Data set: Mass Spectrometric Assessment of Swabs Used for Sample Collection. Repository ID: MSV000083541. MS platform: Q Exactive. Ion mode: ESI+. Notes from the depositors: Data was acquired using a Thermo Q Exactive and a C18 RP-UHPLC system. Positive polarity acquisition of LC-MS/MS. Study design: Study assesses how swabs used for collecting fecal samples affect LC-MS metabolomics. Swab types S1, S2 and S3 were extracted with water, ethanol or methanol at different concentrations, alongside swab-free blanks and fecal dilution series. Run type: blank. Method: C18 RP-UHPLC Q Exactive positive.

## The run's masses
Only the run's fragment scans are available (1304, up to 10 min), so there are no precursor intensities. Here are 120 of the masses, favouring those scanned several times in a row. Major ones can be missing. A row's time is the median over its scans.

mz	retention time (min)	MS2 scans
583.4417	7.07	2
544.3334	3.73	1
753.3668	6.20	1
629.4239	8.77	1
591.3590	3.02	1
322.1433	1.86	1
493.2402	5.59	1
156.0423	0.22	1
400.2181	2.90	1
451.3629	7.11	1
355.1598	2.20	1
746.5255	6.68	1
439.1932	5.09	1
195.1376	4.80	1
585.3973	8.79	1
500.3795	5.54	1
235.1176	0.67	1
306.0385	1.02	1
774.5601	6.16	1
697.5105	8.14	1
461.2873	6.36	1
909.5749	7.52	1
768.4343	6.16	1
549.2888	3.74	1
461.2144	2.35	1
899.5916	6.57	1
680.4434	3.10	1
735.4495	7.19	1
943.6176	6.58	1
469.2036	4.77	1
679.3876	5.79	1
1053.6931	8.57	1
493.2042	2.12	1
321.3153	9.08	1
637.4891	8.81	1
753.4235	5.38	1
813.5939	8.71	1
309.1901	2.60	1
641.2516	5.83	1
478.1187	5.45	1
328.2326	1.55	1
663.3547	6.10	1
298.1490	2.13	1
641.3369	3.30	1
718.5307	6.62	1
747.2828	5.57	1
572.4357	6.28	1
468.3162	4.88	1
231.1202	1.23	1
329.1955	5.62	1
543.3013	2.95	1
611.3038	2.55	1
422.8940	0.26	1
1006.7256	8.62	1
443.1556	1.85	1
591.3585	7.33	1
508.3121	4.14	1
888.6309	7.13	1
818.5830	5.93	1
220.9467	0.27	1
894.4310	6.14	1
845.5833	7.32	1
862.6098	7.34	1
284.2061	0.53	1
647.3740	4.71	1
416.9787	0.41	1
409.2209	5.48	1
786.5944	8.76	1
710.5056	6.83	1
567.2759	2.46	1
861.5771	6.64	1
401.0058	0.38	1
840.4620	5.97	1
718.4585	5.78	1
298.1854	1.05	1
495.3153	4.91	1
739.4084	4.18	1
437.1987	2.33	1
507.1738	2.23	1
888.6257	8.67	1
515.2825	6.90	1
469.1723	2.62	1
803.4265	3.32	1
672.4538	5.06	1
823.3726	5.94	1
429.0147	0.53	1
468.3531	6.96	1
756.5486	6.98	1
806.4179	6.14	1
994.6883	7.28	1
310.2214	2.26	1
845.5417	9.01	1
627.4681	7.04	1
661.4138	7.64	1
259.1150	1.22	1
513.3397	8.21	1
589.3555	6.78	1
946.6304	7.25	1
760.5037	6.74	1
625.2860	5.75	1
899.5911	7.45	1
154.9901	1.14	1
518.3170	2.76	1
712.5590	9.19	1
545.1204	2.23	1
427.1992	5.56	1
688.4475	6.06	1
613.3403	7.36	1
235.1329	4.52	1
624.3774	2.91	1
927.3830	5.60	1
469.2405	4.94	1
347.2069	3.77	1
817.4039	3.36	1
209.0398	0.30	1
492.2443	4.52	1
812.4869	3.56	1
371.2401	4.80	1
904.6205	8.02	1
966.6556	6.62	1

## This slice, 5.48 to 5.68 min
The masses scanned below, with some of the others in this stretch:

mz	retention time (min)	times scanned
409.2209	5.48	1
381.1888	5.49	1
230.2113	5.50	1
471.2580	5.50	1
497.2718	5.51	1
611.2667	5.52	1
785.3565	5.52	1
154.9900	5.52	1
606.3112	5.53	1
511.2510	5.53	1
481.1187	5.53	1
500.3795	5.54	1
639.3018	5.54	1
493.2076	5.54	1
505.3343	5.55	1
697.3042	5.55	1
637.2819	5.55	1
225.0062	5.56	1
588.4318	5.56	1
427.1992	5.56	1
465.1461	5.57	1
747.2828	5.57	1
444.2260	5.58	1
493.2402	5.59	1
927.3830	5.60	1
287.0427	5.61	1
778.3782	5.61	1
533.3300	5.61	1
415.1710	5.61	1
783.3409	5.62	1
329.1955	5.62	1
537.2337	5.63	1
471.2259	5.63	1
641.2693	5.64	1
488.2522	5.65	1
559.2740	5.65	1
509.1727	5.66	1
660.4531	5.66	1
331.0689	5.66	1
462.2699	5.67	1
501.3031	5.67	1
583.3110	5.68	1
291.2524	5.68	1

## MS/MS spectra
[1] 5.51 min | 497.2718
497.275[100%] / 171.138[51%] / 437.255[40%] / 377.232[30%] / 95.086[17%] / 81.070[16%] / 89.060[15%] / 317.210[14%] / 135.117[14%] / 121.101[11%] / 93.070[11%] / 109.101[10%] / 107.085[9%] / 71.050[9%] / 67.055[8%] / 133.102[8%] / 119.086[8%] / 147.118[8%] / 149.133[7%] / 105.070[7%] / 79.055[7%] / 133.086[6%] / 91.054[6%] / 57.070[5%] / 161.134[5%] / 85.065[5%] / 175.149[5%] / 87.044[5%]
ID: Neutral losses: C6H12O6 to 317.210. By mass alone: 171.138 C10H19O2+, 149.133 C11H17+, 135.117 C10H15+, 121.101 C9H13+, 119.086 C9H11+, 109.101 C8H13+, 107.085 C8H11+, 105.070 C8H9+, 95.086 C7H11+, 93.070 C7H9+, 91.054 C7H7+, 89.060 C4H9O2+, 87.044 C4H7O2+, 85.065 C5H9O+, 81.070 C6H9+, 79.055 C6H7+, 71.050 C4H7O+, 67.055 C5H7+, 57.070 C4H9+. Ranked ion formulas (unconfirmed): C24H42NaO9+ 0.30.

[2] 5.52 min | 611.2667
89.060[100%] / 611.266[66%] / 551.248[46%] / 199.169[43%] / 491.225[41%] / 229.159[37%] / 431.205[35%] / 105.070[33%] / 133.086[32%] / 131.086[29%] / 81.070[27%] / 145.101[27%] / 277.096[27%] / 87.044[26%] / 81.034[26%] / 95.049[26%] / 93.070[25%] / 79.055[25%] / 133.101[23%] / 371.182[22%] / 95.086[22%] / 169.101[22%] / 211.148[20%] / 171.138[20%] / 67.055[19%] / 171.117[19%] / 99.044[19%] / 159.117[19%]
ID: Ion formula probably C28H44NaO13+. (p = 0.59).
Peak formulas, by exact mass: 67.055 C5H7+; 79.055 C6H7+; 81.034 C5H5O+; 81.070 C6H9+; 87.044 C4H7O2+; 89.060 C4H9O2+; 93.070 C7H9+; 95.049 C6H7O+; 95.086 C7H11+; 99.044 C5H7O2+; 105.070 C8H9+; 131.086 C10H11+; 145.101 C11H13+; 159.117 C12H15+; 169.101 C13H13+; 171.117 C13H15+; 171.138 C10H19O2+; 199.169 C12H23O2+; 211.148 C16H19+; 229.159 C16H21O+; 431.205 C22H32NaO7+ (loss of C6H12O6); 491.225 C24H36NaO9+ (loss of C4H8O4); 551.248 C26H40NaO11+ (loss of C2H4O2); 611.266 precursor

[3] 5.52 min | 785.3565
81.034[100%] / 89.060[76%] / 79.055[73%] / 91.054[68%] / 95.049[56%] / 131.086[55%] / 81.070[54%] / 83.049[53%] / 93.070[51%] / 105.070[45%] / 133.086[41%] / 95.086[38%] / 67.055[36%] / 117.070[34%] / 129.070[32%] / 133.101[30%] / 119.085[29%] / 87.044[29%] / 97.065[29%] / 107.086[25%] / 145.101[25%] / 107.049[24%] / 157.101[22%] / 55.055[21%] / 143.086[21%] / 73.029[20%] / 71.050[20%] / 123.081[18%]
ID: By mass alone: 157.101 C12H13+, 145.101 C11H13+, 143.086 C11H11+, 131.086 C10H11+, 129.070 C10H9+, 123.081 C8H11O+, 119.085 C9H11+, 117.070 C9H9+, 107.086 C8H11+, 107.049 C7H7O+, 105.070 C8H9+, 97.065 C6H9O+, 95.086 C7H11+, 95.049 C6H7O+, 93.070 C7H9+, 91.054 C7H7+, 89.060 C4H9O2+, 87.044 C4H7O2+, 83.049 C5H7O+, 81.070 C6H9+, 81.034 C5H5O+, 79.055 C6H7+, 73.029 C3H5O2+, 71.050 C4H7O+, 67.055 C5H7+, 55.055 C4H7+.

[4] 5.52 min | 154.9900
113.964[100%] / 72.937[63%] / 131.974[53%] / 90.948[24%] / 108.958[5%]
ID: Reads as inorganic or metal-containing ion. (p = 0.80)

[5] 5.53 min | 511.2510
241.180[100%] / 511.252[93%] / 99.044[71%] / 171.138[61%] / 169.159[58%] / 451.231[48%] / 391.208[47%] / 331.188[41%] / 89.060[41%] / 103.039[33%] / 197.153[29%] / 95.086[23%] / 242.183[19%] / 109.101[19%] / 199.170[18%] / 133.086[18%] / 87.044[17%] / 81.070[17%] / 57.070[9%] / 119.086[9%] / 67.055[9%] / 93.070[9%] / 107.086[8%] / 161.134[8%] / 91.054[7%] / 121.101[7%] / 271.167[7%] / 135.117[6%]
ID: Ion formula probably C24H40NaO10+. Another ion of the same compound would help confirm this. (p = 0.71).
Peak formulas, by exact mass: 57.070 C4H9+; 67.055 C5H7+; 81.070 C6H9+; 87.044 C4H7O2+; 89.060 C4H9O2+; 91.054 C7H7+; 93.070 C7H9+; 95.086 C7H11+; 99.044 C5H7O2+; 103.039 C4H7O3+; 107.086 C8H11+; 109.101 C8H13+; 119.086 C9H11+; 121.101 C9H13+; 135.117 C10H15+; 161.134 C12H17+; 169.159 C11H21O+; 171.138 C10H19O2+; 197.153 C12H21O2+; 199.170 C12H23O2+; 241.180 C14H25O3+; 271.167 C16H24NaO2+; 331.188 C18H28NaO4+ (loss of C6H12O6); 391.208 C20H32NaO6+ (loss of C4H8O4); 451.231 C22H36NaO8+ (loss of C2H4O2); 511.252 precursor

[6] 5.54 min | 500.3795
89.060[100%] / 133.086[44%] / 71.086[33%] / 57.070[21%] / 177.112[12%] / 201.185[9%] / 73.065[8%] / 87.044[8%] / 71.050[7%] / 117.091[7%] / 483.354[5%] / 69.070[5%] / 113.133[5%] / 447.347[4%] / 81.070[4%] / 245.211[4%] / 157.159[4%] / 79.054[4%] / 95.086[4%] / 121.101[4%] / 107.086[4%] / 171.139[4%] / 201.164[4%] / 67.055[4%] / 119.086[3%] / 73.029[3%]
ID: Tentatively CCCCCCCCOCCOCCOCCOCCOCCOCCOCCOCCO or a related isomer (C24H50O9, [M+NH4]+). (p = 0.52). Likely class: Organooxygen compounds.
Possible structures for C24H50O9 [M+NH4]+ (probability): CCCCCCCCOCCOCCOCCOCCOCCOCCOCCOCCO, p=0.41; none of these, p=0.59
Peak formulas, by exact mass: 57.070 C4H9+; 69.070 C5H9+; 71.050 C4H7O+; 71.086 C5H11+; 73.065 C4H9O+; 81.070 C6H9+; 87.044 C4H7O2+; 89.060 C4H9O2+; 113.133 C8H17+; 117.091 C6H13O2+; 201.185 C12H25O2+; 245.211 C14H29O3+; 483.354 C24H51O9+ (loss of NH3)

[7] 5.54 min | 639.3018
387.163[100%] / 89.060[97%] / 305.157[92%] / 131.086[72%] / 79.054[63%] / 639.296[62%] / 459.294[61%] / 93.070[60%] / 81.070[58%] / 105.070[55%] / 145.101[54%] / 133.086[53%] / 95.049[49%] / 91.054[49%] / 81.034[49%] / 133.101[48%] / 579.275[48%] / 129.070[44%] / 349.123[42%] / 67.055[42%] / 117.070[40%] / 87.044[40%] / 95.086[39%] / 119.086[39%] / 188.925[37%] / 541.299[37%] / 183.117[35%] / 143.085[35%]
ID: By mass alone: 145.101 C11H13+, 143.085 C11H11+, 131.086 C10H11+, 129.070 C10H9+, 119.086 C9H11+, 117.070 C9H9+, 105.070 C8H9+, 95.086 C7H11+, 95.049 C6H7O+, 93.070 C7H9+, 91.054 C7H7+, 89.060 C4H9O2+, 87.044 C4H7O2+, 81.070 C6H9+, 81.034 C5H5O+, 79.054 C6H7+, 67.055 C5H7+.

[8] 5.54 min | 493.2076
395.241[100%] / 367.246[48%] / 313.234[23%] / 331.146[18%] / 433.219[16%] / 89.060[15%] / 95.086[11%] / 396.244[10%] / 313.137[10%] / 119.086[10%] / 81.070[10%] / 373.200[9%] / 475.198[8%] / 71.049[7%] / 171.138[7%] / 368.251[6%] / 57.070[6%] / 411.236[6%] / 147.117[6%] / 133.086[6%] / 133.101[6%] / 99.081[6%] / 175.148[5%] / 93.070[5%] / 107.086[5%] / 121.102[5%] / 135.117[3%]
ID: C20H38NaO10S+; most likely C20H38O10S as [M+Na]+. No structure assigned. (p = 0.81).
Peak formulas, by exact mass: 57.070 C4H9+; 71.049 C4H7O+; 81.070 C6H9+; 89.060 C4H9O2+; 93.070 C7H9+; 95.086 C7H11+; 99.081 C6H11O+; 107.086 C8H11+; 119.086 C9H11+; 121.102 C9H13+; 147.117 C11H15+; 171.138 C10H19O2+; 175.148 C13H19+; 313.234 C16H34NaO4+ (loss of C4H4O6S); 367.246 C19H36NaO5+ (loss of CH2O5S); 395.241 C20H36NaO6+ (loss of H2O4S); 411.236 C20H36NaO7+ (loss of H2O3S); 475.198 C20H36NaO9S+ (loss of H2O)

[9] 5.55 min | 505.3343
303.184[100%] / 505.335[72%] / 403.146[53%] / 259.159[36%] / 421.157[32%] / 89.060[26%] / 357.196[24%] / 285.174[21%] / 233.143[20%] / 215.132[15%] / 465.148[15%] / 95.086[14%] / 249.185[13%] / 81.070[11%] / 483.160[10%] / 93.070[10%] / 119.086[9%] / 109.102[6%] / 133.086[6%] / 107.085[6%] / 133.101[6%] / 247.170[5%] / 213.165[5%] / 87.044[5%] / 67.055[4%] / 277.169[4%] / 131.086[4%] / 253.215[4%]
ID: Elutes with scan 6, and together they fit one molecule, C24H50O9, as [M+NH4]+ there and [M+Na]+ here. So this ion is probably C24H50NaO9+.

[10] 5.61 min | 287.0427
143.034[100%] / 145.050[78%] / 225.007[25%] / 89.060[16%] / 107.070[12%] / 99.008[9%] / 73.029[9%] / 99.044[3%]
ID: C8H15O9S+; most likely C8H14O9S as [M+H]+. No structure assigned. (p = 0.71).
Possible structures for C8H14O9S [M+H]+ (probability): 4-[2-(2-hydroxyethoxy)ethoxy]-4-oxo-3-sulfobutanoic acid, O=C(O)CC(C(=O)OCCOCCO)S(=O)(=O)O, p=0.34; 4-[2-(2-hydroxyethoxy)ethoxy]-4-oxo-2-sulfobutanoic acid, O=C(CC(C(=O)O)S(=O)(=O)O)OCCOCCO, p=0.22; none of these, p=0.44
Peak formulas, by exact mass: 73.029 C3H5O2+; 89.060 C4H9O2+ (loss of C4H6O7S); 99.008 C4H3O3+; 107.070 C4H11O3+ (loss of C4H4O6S); 143.034 C6H7O4+; 145.050 C6H9O4+ (loss of C2H6O5S); 225.007 C6H9O7S+ (loss of C2H6O2)

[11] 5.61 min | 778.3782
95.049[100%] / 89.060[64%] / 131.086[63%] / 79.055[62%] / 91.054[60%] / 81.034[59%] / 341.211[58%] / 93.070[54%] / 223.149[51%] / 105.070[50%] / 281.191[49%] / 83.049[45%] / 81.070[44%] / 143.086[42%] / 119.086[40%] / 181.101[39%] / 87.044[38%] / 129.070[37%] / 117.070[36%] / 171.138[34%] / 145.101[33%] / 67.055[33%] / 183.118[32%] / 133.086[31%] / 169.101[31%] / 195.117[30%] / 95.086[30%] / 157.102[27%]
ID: By mass alone: 171.138 C10H19O2+, 169.101 C13H13+, 157.102 C12H13+, 145.101 C11H13+, 143.086 C11H11+, 131.086 C10H11+, 129.070 C10H9+, 119.086 C9H11+, 117.070 C9H9+, 105.070 C8H9+, 95.086 C7H11+, 95.049 C6H7O+, 93.070 C7H9+, 91.054 C7H7+, 89.060 C4H9O2+, 87.044 C4H7O2+, 83.049 C5H7O+, 81.070 C6H9+, 81.034 C5H5O+, 79.055 C6H7+, 67.055 C5H7+.

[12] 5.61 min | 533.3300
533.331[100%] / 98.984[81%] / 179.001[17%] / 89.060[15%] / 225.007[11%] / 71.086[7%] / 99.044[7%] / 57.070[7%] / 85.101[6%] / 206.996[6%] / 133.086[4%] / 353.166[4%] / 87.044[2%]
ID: By mass alone: 99.044 C5H7O2+, 89.060 C4H9O2+, 85.101 C6H13+, 71.086 C5H11+, 57.070 C4H9+.

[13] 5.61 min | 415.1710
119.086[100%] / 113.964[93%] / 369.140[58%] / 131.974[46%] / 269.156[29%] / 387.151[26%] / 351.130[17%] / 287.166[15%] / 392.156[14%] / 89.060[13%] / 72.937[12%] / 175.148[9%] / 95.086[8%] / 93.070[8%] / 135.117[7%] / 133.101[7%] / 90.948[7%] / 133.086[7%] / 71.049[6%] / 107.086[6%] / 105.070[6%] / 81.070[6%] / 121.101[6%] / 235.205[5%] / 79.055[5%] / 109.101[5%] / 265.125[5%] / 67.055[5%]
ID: By mass alone: 135.117 C10H15+, 121.101 C9H13+, 119.086 C9H11+, 109.101 C8H13+, 107.086 C8H11+, 105.070 C8H9+, 95.086 C7H11+, 93.070 C7H9+, 89.060 C4H9O2+, 81.070 C6H9+, 79.055 C6H7+, 71.049 C4H7O+, 67.055 C5H7+.

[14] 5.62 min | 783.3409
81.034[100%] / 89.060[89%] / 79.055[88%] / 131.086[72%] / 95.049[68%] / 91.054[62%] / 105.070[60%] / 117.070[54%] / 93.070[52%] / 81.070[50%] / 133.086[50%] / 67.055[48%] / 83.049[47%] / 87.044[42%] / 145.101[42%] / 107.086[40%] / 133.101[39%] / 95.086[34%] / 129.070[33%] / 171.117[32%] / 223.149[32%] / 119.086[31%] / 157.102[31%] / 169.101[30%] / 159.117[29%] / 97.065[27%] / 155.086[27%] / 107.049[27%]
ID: By mass alone: 171.117 C13H15+, 169.101 C13H13+, 159.117 C12H15+, 157.102 C12H13+, 155.086 C12H11+, 145.101 C11H13+, 131.086 C10H11+, 129.070 C10H9+, 119.086 C9H11+, 117.070 C9H9+, 107.086 C8H11+, 107.049 C7H7O+, 105.070 C8H9+, 97.065 C6H9O+, 95.086 C7H11+, 95.049 C6H7O+, 93.070 C7H9+, 91.054 C7H7+, 89.060 C4H9O2+, 87.044 C4H7O2+, 83.049 C5H7O+, 81.070 C6H9+, 81.034 C5H5O+, 79.055 C6H7+, 67.055 C5H7+.

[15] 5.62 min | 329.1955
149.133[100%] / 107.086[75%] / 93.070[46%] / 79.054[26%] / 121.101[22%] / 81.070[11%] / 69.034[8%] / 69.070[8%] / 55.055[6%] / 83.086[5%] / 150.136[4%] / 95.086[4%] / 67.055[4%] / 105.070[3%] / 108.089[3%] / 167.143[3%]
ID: C17H29O6+; most likely C17H28O6 as [M+H]+. No structure assigned. (p = 0.88). Likely class: Carboxylic acids and derivatives.
Peak formulas, by exact mass: 55.055 C4H7+; 69.034 C4H5O+; 69.070 C5H9+; 79.054 C6H7+; 81.070 C6H9+; 83.086 C6H11+; 93.070 C7H9+; 95.086 C7H11+; 107.086 C8H11+; 121.101 C9H13+; 149.133 C11H17+ (loss of C6H12O6)

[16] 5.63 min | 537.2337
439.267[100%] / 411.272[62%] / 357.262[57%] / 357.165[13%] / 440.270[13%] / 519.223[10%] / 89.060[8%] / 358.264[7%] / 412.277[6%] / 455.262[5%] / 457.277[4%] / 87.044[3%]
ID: C22H42NaO11S+; most likely C22H42O11S as [M+Na]+. No structure assigned. (p = 0.75). Likely class: Fatty Acyls.
Possible structures for C22H42O11S [M+Na]+ (probability): CCCCCCCCCCOCCOCCOCCOCCOC(=O)CC(C(=O)O)S(=O)(=O)O (in silico), p=0.10; CCCCCCCCCCOCCOCCOCCOCCOC(=O)C(CC(=O)O)S(=O)(=O)O (in silico), p=0.06; O=C(CC(C(=O)O)S(=O)(=O)O)OCCCCCCCCCCCCOCCOCCOCCO, p=0.04; none of these, p=0.80
Peak formulas, by exact mass: 89.060 C4H9O2+; 357.262 C18H38NaO5+ (loss of C4H4O6S); 411.272 C21H40NaO6+ (loss of CH2O5S); 439.267 C22H40NaO7+ (loss of H2O4S); 455.262 C22H40NaO8+ (loss of H2O3S); 519.223 C22H40NaO10S+ (loss of H2O)

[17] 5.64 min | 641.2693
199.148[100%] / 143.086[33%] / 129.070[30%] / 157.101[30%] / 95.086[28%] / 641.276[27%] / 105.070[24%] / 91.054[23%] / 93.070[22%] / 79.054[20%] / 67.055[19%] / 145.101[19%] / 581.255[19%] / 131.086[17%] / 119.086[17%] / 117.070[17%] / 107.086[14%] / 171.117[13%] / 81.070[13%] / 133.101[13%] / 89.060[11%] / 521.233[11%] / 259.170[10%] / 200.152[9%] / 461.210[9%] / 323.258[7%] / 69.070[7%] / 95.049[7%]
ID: By mass alone: 171.117 C13H15+, 157.101 C12H13+, 145.101 C11H13+, 143.086 C11H11+, 131.086 C10H11+, 129.070 C10H9+, 119.086 C9H11+, 117.070 C9H9+, 107.086 C8H11+, 105.070 C8H9+, 95.086 C7H11+, 95.049 C6H7O+, 93.070 C7H9+, 91.054 C7H7+, 89.060 C4H9O2+, 81.070 C6H9+, 79.054 C6H7+, 69.070 C5H9+, 67.055 C5H7+. Ranked ion formulas (unconfirmed): C29H47NaO12P+ 0.09.

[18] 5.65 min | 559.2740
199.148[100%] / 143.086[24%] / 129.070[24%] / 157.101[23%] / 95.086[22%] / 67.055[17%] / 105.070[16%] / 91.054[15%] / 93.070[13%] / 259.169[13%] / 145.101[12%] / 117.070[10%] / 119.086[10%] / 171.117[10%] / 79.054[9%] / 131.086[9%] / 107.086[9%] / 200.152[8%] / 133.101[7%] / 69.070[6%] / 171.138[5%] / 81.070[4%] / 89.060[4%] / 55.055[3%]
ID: Ion formula probably C27H43O12+. (p = 0.70).
Peak formulas, by exact mass: 67.055 C5H7+; 69.070 C5H9+; 79.054 C6H7+; 81.070 C6H9+; 91.054 C7H7+; 93.070 C7H9+; 95.086 C7H11+; 105.070 C8H9+; 107.086 C8H11+; 117.070 C9H9+; 119.086 C9H11+; 129.070 C10H9+; 131.086 C10H11+; 143.086 C11H11+; 145.101 C11H13+; 157.101 C12H13+; 171.117 C13H15+; 171.138 C10H19O2+; 199.148 C15H19+; 259.169 C17H23O2+

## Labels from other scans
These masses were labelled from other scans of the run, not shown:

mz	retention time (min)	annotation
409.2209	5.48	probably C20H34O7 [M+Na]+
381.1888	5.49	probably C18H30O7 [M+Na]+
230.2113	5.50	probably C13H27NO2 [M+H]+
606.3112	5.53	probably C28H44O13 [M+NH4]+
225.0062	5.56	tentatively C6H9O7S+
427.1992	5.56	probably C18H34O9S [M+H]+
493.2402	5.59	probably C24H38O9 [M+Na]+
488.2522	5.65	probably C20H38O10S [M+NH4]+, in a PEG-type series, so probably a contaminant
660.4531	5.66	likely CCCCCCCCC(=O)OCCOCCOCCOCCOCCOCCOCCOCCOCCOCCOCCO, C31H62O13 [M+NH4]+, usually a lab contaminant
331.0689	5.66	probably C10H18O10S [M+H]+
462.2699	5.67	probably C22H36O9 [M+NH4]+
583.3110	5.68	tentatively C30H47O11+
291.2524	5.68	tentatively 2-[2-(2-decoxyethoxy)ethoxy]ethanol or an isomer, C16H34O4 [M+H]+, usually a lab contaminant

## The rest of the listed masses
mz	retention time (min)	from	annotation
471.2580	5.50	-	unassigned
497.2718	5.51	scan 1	unassigned
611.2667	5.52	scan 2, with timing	probably [M+Na]+ of the molecule that gives 606.3112 (C28H44O13)
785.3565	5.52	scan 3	unassigned
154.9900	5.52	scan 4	probably an inorganic or metal-containing ion
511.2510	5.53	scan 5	tentatively C24H40NaO10+
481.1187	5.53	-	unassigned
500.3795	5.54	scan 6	tentatively CCCCCCCCOCCOCCOCCOCCOCCOCCOCCOCCO or an isomer, C24H50O9 [M+NH4]+, usually a lab contaminant
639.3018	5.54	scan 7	unassigned
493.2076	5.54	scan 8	probably C20H38O10S [M+Na]+, in a PEG-type series, so probably a contaminant
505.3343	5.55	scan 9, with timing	probably [M+Na]+ of the molecule that gives 500.3795 (tentatively CCCCCCCCOCCOCCOCCOCCOCCOCCOCCOCCO or an isomer), usually a lab contaminant
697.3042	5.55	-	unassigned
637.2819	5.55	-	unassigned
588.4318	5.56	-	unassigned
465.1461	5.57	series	probably an ethoxylated polymer, in a series with steps of C2H4O
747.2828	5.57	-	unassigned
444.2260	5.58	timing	probably [M+NH4]+ of the molecule that gives 427.1992 (C18H34O9S)
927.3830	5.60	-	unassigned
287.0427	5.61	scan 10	probably C8H14O9S [M+H]+
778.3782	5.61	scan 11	unassigned
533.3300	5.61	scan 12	unassigned
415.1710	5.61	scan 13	unassigned
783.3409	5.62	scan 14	unassigned
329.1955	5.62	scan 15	probably C17H28O6 [M+H]+
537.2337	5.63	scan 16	probably C22H42O11S [M+Na]+, in a PEG-type series, so probably a contaminant
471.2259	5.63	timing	probably [M+H]+ of the molecule that gives 488.2522 (C20H38O10S), in a PEG-type series, so probably a contaminant
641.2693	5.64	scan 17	unassigned
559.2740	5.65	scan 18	tentatively C27H43O12+
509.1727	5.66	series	probably an ethoxylated polymer, in a series with steps of C2H4O
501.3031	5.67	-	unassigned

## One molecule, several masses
- At 5.53 min, 2 masses probably come from one molecule, C28H44O13: 606.3112 [M+NH4]+ and 611.2667 [M+Na]+.
- At 5.54 min, 2 masses probably come from one molecule, tentatively CCCCCCCCOCCOCCOCCOCCOCCOCCOCCOCCO or an isomer (C24H50O9), usually a lab contaminant: 500.3795 [M+NH4]+ and 505.3343 [M+Na]+.
- At 5.56 min, 2 masses probably come from one molecule, C18H34O9S: 427.1992 [M+H]+ and 444.2260 [M+NH4]+.
- At 5.65 min, 2 masses probably come from one molecule, C20H38O10S, in a PEG-type series, so probably a contaminant: 488.2522 [M+NH4]+ and 471.2259 [M+H]+.